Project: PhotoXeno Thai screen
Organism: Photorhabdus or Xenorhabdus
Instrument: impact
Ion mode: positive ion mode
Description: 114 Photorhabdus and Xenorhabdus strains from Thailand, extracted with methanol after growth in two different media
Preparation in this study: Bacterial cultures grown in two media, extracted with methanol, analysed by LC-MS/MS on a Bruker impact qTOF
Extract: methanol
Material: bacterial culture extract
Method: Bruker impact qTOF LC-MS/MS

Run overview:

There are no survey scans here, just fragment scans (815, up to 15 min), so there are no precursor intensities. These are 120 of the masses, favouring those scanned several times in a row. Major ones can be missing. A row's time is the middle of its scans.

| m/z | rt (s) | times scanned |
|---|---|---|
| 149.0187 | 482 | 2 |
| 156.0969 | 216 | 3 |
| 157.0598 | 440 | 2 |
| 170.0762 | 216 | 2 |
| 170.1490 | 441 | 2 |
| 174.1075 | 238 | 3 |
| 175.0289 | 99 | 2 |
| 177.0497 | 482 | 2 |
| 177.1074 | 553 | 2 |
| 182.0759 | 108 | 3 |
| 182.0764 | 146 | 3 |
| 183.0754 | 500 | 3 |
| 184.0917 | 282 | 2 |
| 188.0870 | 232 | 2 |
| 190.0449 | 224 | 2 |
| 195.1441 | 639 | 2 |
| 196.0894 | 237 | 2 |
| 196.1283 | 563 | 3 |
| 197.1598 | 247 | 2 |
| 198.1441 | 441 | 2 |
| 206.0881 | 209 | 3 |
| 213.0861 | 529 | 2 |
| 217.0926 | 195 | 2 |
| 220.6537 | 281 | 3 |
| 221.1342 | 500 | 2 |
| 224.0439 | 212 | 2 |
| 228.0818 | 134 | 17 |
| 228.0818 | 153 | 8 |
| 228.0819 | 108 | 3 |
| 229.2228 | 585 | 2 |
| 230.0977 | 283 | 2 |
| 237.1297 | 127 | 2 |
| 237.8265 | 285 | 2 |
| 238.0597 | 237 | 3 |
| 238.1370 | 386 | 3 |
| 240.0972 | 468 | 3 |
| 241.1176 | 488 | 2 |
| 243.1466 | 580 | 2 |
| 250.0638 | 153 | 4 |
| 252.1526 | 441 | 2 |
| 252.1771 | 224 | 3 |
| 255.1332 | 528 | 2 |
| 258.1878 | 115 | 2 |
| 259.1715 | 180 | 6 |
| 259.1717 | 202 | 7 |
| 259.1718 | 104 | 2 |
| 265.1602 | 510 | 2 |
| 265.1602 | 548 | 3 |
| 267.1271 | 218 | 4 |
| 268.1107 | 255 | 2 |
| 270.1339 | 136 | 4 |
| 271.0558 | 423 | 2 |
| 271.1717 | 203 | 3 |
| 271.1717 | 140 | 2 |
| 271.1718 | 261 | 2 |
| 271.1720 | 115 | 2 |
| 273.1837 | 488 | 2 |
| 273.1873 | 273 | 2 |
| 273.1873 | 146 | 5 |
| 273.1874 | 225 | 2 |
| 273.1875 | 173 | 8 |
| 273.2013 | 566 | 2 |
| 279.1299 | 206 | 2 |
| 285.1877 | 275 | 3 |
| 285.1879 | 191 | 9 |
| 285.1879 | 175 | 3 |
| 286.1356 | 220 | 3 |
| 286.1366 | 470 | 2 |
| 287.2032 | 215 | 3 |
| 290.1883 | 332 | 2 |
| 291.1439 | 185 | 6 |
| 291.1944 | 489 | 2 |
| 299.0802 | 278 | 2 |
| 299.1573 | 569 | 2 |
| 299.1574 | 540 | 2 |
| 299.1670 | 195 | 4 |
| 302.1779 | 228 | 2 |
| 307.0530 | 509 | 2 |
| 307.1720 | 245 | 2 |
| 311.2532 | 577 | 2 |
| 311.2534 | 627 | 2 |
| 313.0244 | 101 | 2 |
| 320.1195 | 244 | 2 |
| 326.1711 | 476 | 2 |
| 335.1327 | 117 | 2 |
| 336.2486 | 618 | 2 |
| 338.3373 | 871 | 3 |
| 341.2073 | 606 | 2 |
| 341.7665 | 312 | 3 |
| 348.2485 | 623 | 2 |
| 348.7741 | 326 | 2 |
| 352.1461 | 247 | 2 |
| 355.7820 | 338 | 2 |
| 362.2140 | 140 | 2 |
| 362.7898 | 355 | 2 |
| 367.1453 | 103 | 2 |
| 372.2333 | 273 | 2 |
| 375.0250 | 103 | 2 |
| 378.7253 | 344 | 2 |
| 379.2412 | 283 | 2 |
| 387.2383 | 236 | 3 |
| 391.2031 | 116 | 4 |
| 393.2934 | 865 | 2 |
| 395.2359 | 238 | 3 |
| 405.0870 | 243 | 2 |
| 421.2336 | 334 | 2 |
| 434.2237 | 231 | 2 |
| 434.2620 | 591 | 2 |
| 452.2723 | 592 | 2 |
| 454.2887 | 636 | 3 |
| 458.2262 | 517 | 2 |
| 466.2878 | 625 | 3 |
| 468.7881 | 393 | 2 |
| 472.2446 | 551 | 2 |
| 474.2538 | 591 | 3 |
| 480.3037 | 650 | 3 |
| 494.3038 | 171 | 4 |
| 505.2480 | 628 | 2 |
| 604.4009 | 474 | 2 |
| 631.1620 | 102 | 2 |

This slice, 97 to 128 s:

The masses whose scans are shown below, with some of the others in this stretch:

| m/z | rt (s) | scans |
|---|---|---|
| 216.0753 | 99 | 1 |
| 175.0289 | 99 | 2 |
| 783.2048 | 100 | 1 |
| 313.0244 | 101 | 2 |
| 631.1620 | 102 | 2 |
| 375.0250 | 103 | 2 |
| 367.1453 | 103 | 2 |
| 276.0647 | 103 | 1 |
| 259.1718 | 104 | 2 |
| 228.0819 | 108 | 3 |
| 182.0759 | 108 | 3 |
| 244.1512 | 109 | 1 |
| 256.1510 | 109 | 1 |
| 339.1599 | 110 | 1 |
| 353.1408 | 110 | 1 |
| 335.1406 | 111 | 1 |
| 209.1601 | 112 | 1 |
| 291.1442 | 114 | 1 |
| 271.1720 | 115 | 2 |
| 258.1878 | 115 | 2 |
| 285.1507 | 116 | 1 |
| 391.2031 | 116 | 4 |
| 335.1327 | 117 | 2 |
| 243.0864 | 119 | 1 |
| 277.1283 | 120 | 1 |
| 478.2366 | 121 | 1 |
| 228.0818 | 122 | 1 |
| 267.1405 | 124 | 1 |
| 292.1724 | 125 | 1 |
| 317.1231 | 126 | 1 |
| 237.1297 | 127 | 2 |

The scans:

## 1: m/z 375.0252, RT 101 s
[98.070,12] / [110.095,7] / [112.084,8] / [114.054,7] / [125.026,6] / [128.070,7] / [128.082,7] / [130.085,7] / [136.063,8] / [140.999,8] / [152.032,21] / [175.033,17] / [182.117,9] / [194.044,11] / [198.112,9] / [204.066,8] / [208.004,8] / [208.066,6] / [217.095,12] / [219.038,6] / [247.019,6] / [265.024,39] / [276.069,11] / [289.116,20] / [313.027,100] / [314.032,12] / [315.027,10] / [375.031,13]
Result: Candidate ion formulas, none certain: C11H16N2NaO7S2+, score 0.09. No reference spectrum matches.

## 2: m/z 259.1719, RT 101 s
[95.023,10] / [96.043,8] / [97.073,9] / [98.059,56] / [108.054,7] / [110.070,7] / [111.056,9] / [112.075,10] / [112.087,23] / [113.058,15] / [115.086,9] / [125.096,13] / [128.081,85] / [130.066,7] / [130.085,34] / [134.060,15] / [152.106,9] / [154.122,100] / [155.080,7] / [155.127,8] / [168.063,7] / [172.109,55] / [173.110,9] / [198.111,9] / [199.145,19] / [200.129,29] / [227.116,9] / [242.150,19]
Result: No confident formula. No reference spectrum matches.

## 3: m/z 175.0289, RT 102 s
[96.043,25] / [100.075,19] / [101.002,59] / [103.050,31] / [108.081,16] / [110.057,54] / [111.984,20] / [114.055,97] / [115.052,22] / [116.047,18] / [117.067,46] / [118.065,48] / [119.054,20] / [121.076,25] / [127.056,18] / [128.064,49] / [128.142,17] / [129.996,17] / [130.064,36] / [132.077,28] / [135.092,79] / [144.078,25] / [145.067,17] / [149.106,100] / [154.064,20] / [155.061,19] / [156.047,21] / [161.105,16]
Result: No confident formula. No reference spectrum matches.

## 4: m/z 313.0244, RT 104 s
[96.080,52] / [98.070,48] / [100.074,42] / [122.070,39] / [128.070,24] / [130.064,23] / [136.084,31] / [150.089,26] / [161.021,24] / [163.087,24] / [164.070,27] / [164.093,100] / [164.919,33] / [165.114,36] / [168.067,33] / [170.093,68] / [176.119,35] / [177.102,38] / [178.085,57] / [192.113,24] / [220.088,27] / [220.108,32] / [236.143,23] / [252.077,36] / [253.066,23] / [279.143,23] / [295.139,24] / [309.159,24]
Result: No confident formula. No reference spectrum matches.

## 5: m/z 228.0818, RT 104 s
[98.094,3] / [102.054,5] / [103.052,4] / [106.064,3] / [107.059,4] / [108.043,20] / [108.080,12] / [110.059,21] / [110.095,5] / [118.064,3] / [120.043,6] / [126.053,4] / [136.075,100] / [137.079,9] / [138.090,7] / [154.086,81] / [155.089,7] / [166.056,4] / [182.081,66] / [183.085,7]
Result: C10H14NO5+; most likely C10H13NO5 as [M+H]+. No structure assigned. Estimated probability 0.82. Likely class: Carboxylic acids and derivatives.
Peak formulas, by exact mass:
  m/z 102.054 C4H8NO2+
  m/z 108.043 C6H6NO+
  m/z 108.080 C7H10N+
  m/z 110.059 C6H8NO+
  m/z 110.095 C7H12N+
  m/z 120.043 C7H6NO+
  m/z 126.053 C6H8NO2+
  m/z 136.075 C8H10NO+
  m/z 138.090 C8H12NO+
  m/z 154.086 C8H12NO2+
  m/z 182.081 C9H12NO3+

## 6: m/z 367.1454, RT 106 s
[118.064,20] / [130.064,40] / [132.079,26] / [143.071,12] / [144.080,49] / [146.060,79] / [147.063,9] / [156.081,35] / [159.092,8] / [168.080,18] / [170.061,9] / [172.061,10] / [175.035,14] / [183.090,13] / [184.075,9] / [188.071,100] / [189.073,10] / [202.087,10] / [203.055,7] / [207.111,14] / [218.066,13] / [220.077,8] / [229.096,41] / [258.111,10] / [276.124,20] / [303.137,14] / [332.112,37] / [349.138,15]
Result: Likely 1-beta-D-Glucopyranosyl-L-tryptophan, NC(Cc1cn(C2OC(CO)C(O)C(O)C2O)c2ccccc12)C(=O)O (C17H22N2O7, [M+H]+). Estimated probability 0.70.
Peak formulas, by exact mass:
  m/z 118.064 C8H8N+
  m/z 130.064 C9H8N+ indolylmethyl (quinolinium)
  m/z 132.079 C9H10N+
  m/z 143.071 C7H11O3+
  m/z 144.080 C10H10N+
  m/z 146.060 C9H8NO+
  m/z 156.081 C11H10N+
  m/z 159.092 C10H11N2+ tryptophan immonium
  m/z 168.080 C12H10N+
  m/z 170.061 C11H8NO+
  m/z 172.061 C7H10NO4+
  m/z 175.035 C5H7N2O5+
  m/z 183.090 C12H11N2+
  m/z 184.075 C12H10NO+
  m/z 188.071 C11H10NO2+
  m/z 202.087 C12H12NO2+
  m/z 203.055 C8H11O6+
  m/z 207.111 C11H15N2O2+
  m/z 218.066 C8H12NO6+
  m/z 220.077 C15H10NO+
  m/z 229.096 C13H13N2O2+
  m/z 258.111 C15H16NO3+
  m/z 276.124 C15H18NO4+
  m/z 332.112 C17H18NO6+
  m/z 349.138 C17H21N2O6+
Candidates for C17H22N2O7 [M+H]+, with the chance of each:
  0.70 1-beta-D-Glucopyranosyl-L-tryptophan, NC(Cc1cn(C2OC(CO)C(O)C(O)C2O)c2ccccc12)C(=O)O
  0.09 Tryptophan 2-C-mannoside, NC(Cc1c(C2OC(CO)C(O)C(O)C2O)[nH]c2ccccc12)C(=O)O
  0.21 other

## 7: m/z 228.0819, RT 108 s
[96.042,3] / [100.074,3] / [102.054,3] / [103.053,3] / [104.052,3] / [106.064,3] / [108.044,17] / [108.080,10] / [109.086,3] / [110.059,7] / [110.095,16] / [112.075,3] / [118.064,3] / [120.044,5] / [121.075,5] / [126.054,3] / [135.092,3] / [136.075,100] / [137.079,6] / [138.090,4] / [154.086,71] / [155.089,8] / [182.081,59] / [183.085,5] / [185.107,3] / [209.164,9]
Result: C10H14NO5+; most likely C10H13NO5 as [M+H]+. No structure assigned. Estimated probability 0.82.
Peak formulas, by exact mass:
  m/z 108.044 C6H6NO+
  m/z 108.080 C7H10N+
  m/z 110.059 C6H8NO+
  m/z 110.095 C7H12N+
  m/z 120.044 C7H6NO+
  m/z 136.075 C8H10NO+
  m/z 138.090 C8H12NO+
  m/z 154.086 C8H12NO2+
  m/z 182.081 C9H12NO3+

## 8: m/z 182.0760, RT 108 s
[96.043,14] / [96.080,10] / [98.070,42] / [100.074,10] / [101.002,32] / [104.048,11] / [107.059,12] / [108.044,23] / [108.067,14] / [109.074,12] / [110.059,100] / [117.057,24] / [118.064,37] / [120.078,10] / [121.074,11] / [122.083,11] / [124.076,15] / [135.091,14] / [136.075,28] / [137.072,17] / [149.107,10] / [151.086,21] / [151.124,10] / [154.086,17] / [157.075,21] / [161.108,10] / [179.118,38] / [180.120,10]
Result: No confident formula. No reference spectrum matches.

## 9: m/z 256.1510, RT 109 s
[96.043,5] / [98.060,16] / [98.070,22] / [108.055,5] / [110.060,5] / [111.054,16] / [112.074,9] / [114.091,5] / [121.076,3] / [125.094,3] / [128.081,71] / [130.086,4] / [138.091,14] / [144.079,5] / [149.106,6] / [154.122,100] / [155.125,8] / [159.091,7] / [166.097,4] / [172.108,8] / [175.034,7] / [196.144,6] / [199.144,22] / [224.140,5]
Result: Candidate ion formulas, none certain: C13H22NO4+, score 0.20. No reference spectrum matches.

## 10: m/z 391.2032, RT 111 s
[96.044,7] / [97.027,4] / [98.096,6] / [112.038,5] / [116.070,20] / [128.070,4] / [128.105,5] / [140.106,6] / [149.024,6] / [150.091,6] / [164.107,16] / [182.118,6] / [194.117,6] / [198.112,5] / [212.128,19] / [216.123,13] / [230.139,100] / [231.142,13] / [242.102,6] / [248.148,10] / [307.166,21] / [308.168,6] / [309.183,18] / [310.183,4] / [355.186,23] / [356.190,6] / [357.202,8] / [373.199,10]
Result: C17H31N2O8+; most likely C17H30N2O8 as [M+H]+. No structure assigned. Estimated probability 0.91.
Peak formulas, by exact mass:
  m/z 96.044 C5H6NO+
  m/z 97.027 C5H5O2+
  m/z 98.096 C6H12N+
  m/z 112.038 C5H6NO2+
  m/z 116.070 C5H10NO2+
  m/z 128.070 C6H10NO2+
  m/z 128.105 C7H14NO+
  m/z 140.106 C8H14NO+
  m/z 149.024 C8H5O3+
  m/z 150.091 C9H12NO+
  m/z 164.107 C10H14NO+
  m/z 182.118 C10H16NO2+
  m/z 194.117 C11H16NO2+
  m/z 198.112 C10H16NO3+
  m/z 212.128 C11H18NO3+
  m/z 216.123 C10H18NO4+
  m/z 230.139 C11H20NO4+
  m/z 242.102 C11H16NO5+
  m/z 248.148 C11H22NO5+
  m/z 307.166 C16H23N2O4+
  m/z 309.183 C16H25N2O4+
  m/z 355.186 C17H27N2O6+
  m/z 373.199 C17H29N2O7+
Candidates for C17H30N2O8 [M+H]+, with the chance of each:
  0.17 CC(C)CC(NCC(=O)C(O)C(O)C(O)CO)C(=O)N1CCCC1C(=O)O (in silico)
  0.03 CCC(C)C(NCC(=O)C(O)C(O)C(O)CO)C(=O)N1CCCC1C(=O)O (in silico)
  0.80 other

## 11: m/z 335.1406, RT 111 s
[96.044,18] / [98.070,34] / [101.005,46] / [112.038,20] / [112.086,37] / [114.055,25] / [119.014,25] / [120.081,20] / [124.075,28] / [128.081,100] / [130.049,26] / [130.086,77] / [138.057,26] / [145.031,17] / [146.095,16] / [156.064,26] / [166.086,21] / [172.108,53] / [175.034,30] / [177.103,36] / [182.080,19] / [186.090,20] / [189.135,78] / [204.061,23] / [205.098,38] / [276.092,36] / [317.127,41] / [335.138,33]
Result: Candidate ion formulas, none certain: C17H23N2O3S+, score 0.63. Top candidate: [M+H]+ of C17H22N2O3S. If C17H23N2O3S+: assigned product ions: 317.127 C17H21N2O2S+, 186.090 C12H12NO+, 182.080 C9H12NO3+, 177.103 C7H17N2OS+, 166.086 C9H12NO2+, 156.064 C7H10NO3+, 146.095 C10H12N+, 145.031 C6H9O2S+, 138.057 C4H12NO2S+, 130.086 C6H12NO2+, 130.049 C5H8NO3+, 124.075 C7H10NO+, 120.081 C8H10N+, 119.014 C4H7O2S+, 114.055 C5H8NO2+, 112.038 C5H6NO2+, 101.005 C4H5OS+, 96.044 C5H6NO+. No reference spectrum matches.

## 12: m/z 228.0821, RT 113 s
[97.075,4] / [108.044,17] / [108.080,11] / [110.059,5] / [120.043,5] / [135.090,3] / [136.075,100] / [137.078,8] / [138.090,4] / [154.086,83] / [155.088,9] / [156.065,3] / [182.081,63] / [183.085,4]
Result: C10H14NO5+; most likely C10H13NO5 as [M+H]+. No structure assigned. Estimated probability 0.82.
Peak formulas, by exact mass:
  m/z 108.044 C6H6NO+
  m/z 108.080 C7H10N+
  m/z 110.059 C6H8NO+
  m/z 120.043 C7H6NO+
  m/z 136.075 C8H10NO+
  m/z 138.090 C8H12NO+
  m/z 154.086 C8H12NO2+
  m/z 182.081 C9H12NO3+

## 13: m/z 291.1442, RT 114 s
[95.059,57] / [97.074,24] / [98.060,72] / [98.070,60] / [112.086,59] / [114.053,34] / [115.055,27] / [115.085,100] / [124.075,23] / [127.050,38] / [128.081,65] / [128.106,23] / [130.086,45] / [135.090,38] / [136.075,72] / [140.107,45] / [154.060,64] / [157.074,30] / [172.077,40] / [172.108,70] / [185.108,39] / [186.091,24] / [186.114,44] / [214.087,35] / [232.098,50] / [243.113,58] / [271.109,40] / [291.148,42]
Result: Low-mass fragments fit 115.085 C5H11N2O+. Candidate ion formulas, none certain: C14H19N4O3+, score 0.16. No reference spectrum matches.

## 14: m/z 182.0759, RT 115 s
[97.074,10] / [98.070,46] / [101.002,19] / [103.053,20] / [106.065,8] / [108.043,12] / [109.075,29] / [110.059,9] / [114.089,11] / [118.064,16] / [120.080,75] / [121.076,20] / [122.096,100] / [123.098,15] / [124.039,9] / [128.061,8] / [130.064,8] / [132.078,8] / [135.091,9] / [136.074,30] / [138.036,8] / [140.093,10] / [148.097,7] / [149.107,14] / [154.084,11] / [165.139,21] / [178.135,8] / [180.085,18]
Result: Best ion formula, uncertain: C7H13NNaO3+. This ion alone may not settle the call. Much of the strong signal is not assigned to this ion.

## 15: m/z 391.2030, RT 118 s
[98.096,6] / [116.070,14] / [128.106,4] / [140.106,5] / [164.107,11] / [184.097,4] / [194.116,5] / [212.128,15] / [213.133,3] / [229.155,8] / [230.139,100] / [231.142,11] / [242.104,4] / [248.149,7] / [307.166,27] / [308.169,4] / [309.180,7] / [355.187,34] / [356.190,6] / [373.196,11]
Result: C17H31N2O8+; most likely C17H30N2O8 as [M+H]+. No structure assigned. Estimated probability 0.93. Likely class: Carboxylic acids and derivatives.
Peak formulas, by exact mass:
  m/z 98.096 C6H12N+
  m/z 116.070 C5H10NO2+
  m/z 128.106 C7H14NO+
  m/z 140.106 C8H14NO+
  m/z 164.107 C10H14NO+
  m/z 184.097 C9H14NO3+
  m/z 194.116 C11H16NO2+
  m/z 212.128 C11H18NO3+
  m/z 229.155 C11H21N2O3+
  m/z 230.139 C11H20NO4+
  m/z 248.149 C11H22NO5+
  m/z 307.166 C16H23N2O4+
  m/z 309.180 C16H25N2O4+
  m/z 355.187 C17H27N2O6+
  m/z 373.196 C17H29N2O7+
Candidates for C17H30N2O8 [M+H]+, with the chance of each:
  0.17 CC(C)CC(NCC(=O)C(O)C(O)C(O)CO)C(=O)N1CCCC1C(=O)O (in silico)
  0.03 CCC(C)C(NCC(=O)C(O)C(O)C(O)CO)C(=O)N1CCCC1C(=O)O (in silico)
  0.80 other

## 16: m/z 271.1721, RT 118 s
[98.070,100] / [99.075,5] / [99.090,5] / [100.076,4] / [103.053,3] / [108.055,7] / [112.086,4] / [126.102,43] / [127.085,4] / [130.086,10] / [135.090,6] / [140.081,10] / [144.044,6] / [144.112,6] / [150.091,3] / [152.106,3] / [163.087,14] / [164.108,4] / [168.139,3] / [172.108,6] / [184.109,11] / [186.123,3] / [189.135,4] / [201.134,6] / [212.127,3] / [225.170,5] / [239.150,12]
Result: Low-mass fragments fit 99.090 C5H11N2+. Candidate ion formulas, none certain: C12H23N4O3+, score 0.23. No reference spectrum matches.

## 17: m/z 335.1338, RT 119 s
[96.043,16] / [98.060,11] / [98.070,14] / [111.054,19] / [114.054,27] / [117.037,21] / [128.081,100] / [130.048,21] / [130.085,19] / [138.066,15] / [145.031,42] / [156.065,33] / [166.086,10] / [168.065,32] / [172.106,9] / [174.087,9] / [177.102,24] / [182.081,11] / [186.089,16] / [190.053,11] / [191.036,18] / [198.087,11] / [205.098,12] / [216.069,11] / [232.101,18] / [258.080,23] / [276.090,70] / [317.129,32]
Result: No confident formula. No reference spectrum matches.

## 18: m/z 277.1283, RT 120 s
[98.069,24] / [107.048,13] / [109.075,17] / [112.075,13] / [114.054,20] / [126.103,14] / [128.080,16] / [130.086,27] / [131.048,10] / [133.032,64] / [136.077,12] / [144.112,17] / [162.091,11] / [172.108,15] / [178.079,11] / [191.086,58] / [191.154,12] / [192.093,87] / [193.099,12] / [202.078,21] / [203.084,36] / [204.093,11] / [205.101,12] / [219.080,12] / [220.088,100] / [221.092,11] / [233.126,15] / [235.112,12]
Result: No confident formula. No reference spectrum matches.

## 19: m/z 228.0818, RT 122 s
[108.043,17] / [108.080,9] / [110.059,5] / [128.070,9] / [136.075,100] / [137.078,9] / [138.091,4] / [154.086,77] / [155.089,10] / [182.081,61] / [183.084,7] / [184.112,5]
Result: C10H14NO5+; most likely C10H13NO5 as [M+H]+. No structure assigned. Estimated probability 0.83.
Peak formulas, by exact mass:
  m/z 108.043 C6H6NO+
  m/z 108.080 C7H10N+
  m/z 110.059 C6H8NO+
  m/z 128.070 C6H10NO2+
  m/z 136.075 C8H10NO+
  m/z 138.091 C8H12NO+
  m/z 154.086 C8H12NO2+
  m/z 182.081 C9H12NO3+

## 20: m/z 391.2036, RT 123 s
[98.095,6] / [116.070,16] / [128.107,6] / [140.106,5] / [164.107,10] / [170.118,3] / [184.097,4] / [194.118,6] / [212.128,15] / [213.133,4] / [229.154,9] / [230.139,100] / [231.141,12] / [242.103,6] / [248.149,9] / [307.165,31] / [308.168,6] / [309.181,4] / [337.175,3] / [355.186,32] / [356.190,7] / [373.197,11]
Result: C17H31N2O8+; most likely C17H30N2O8 as [M+H]+. No structure assigned. Estimated probability 0.93. Likely class: Carboxylic acids and derivatives.
Peak formulas, by exact mass:
  m/z 98.095 C6H12N+
  m/z 116.070 C5H10NO2+
  m/z 128.107 C7H14NO+
  m/z 140.106 C8H14NO+
  m/z 164.107 C10H14NO+
  m/z 194.118 C11H16NO2+
  m/z 212.128 C11H18NO3+
  m/z 229.154 C11H21N2O3+
  m/z 230.139 C11H20NO4+
  m/z 242.103 C11H16NO5+
  m/z 248.149 C11H22NO5+
  m/z 307.165 C16H23N2O4+
  m/z 355.186 C17H27N2O6+
  m/z 373.197 C17H29N2O7+
Candidates for C17H30N2O8 [M+H]+, with the chance of each:
  0.17 CC(C)CC(NCC(=O)C(O)C(O)C(O)CO)C(=O)N1CCCC1C(=O)O (in silico)
  0.03 CCC(C)C(NCC(=O)C(O)C(O)C(O)CO)C(=O)N1CCCC1C(=O)O (in silico)
  0.80 other

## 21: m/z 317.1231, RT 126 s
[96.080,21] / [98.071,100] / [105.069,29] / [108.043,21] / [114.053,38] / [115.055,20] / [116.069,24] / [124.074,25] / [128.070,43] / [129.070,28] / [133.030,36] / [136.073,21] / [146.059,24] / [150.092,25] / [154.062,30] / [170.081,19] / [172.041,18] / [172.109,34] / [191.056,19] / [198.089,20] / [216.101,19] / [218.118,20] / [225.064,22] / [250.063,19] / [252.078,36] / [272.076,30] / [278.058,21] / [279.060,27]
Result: Low-mass fragments fit 116.069 C5H10NO2+. Candidate ion formulas, none certain: C15H17N4O4+, score 0.25. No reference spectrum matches.

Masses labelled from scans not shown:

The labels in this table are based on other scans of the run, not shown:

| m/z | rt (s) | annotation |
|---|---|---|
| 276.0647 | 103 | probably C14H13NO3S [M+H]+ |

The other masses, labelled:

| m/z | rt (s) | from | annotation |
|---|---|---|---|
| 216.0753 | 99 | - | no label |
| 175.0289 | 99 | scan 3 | no label |
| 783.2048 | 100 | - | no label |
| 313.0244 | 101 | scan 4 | no label |
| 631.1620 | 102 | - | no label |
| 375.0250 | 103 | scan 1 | no label |
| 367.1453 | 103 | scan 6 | likely 1-beta-D-Glucopyranosyl-L-tryptophan, C17H22N2O7 [M+H]+ |
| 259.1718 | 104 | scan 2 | no label |
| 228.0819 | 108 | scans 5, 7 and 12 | probably C10H13NO5 [M+H]+ |
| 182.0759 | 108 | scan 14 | tentatively C7H13NNaO3+ (the spectrum may be mixed) |
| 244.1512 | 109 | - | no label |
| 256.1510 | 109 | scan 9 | no label |
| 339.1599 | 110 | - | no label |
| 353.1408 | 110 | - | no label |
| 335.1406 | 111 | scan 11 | no label |
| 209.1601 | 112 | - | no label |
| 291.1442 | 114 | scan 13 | no label |
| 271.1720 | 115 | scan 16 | no label |
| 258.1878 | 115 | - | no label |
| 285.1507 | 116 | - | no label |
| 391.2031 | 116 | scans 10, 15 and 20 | probably C17H30N2O8 [M+H]+ |
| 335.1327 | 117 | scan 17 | no label |
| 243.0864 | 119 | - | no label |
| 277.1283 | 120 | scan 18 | no label |
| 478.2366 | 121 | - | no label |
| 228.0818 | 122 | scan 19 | probably C10H13NO5 [M+H]+ |
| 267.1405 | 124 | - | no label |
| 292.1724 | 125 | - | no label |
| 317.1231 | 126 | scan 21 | no label |
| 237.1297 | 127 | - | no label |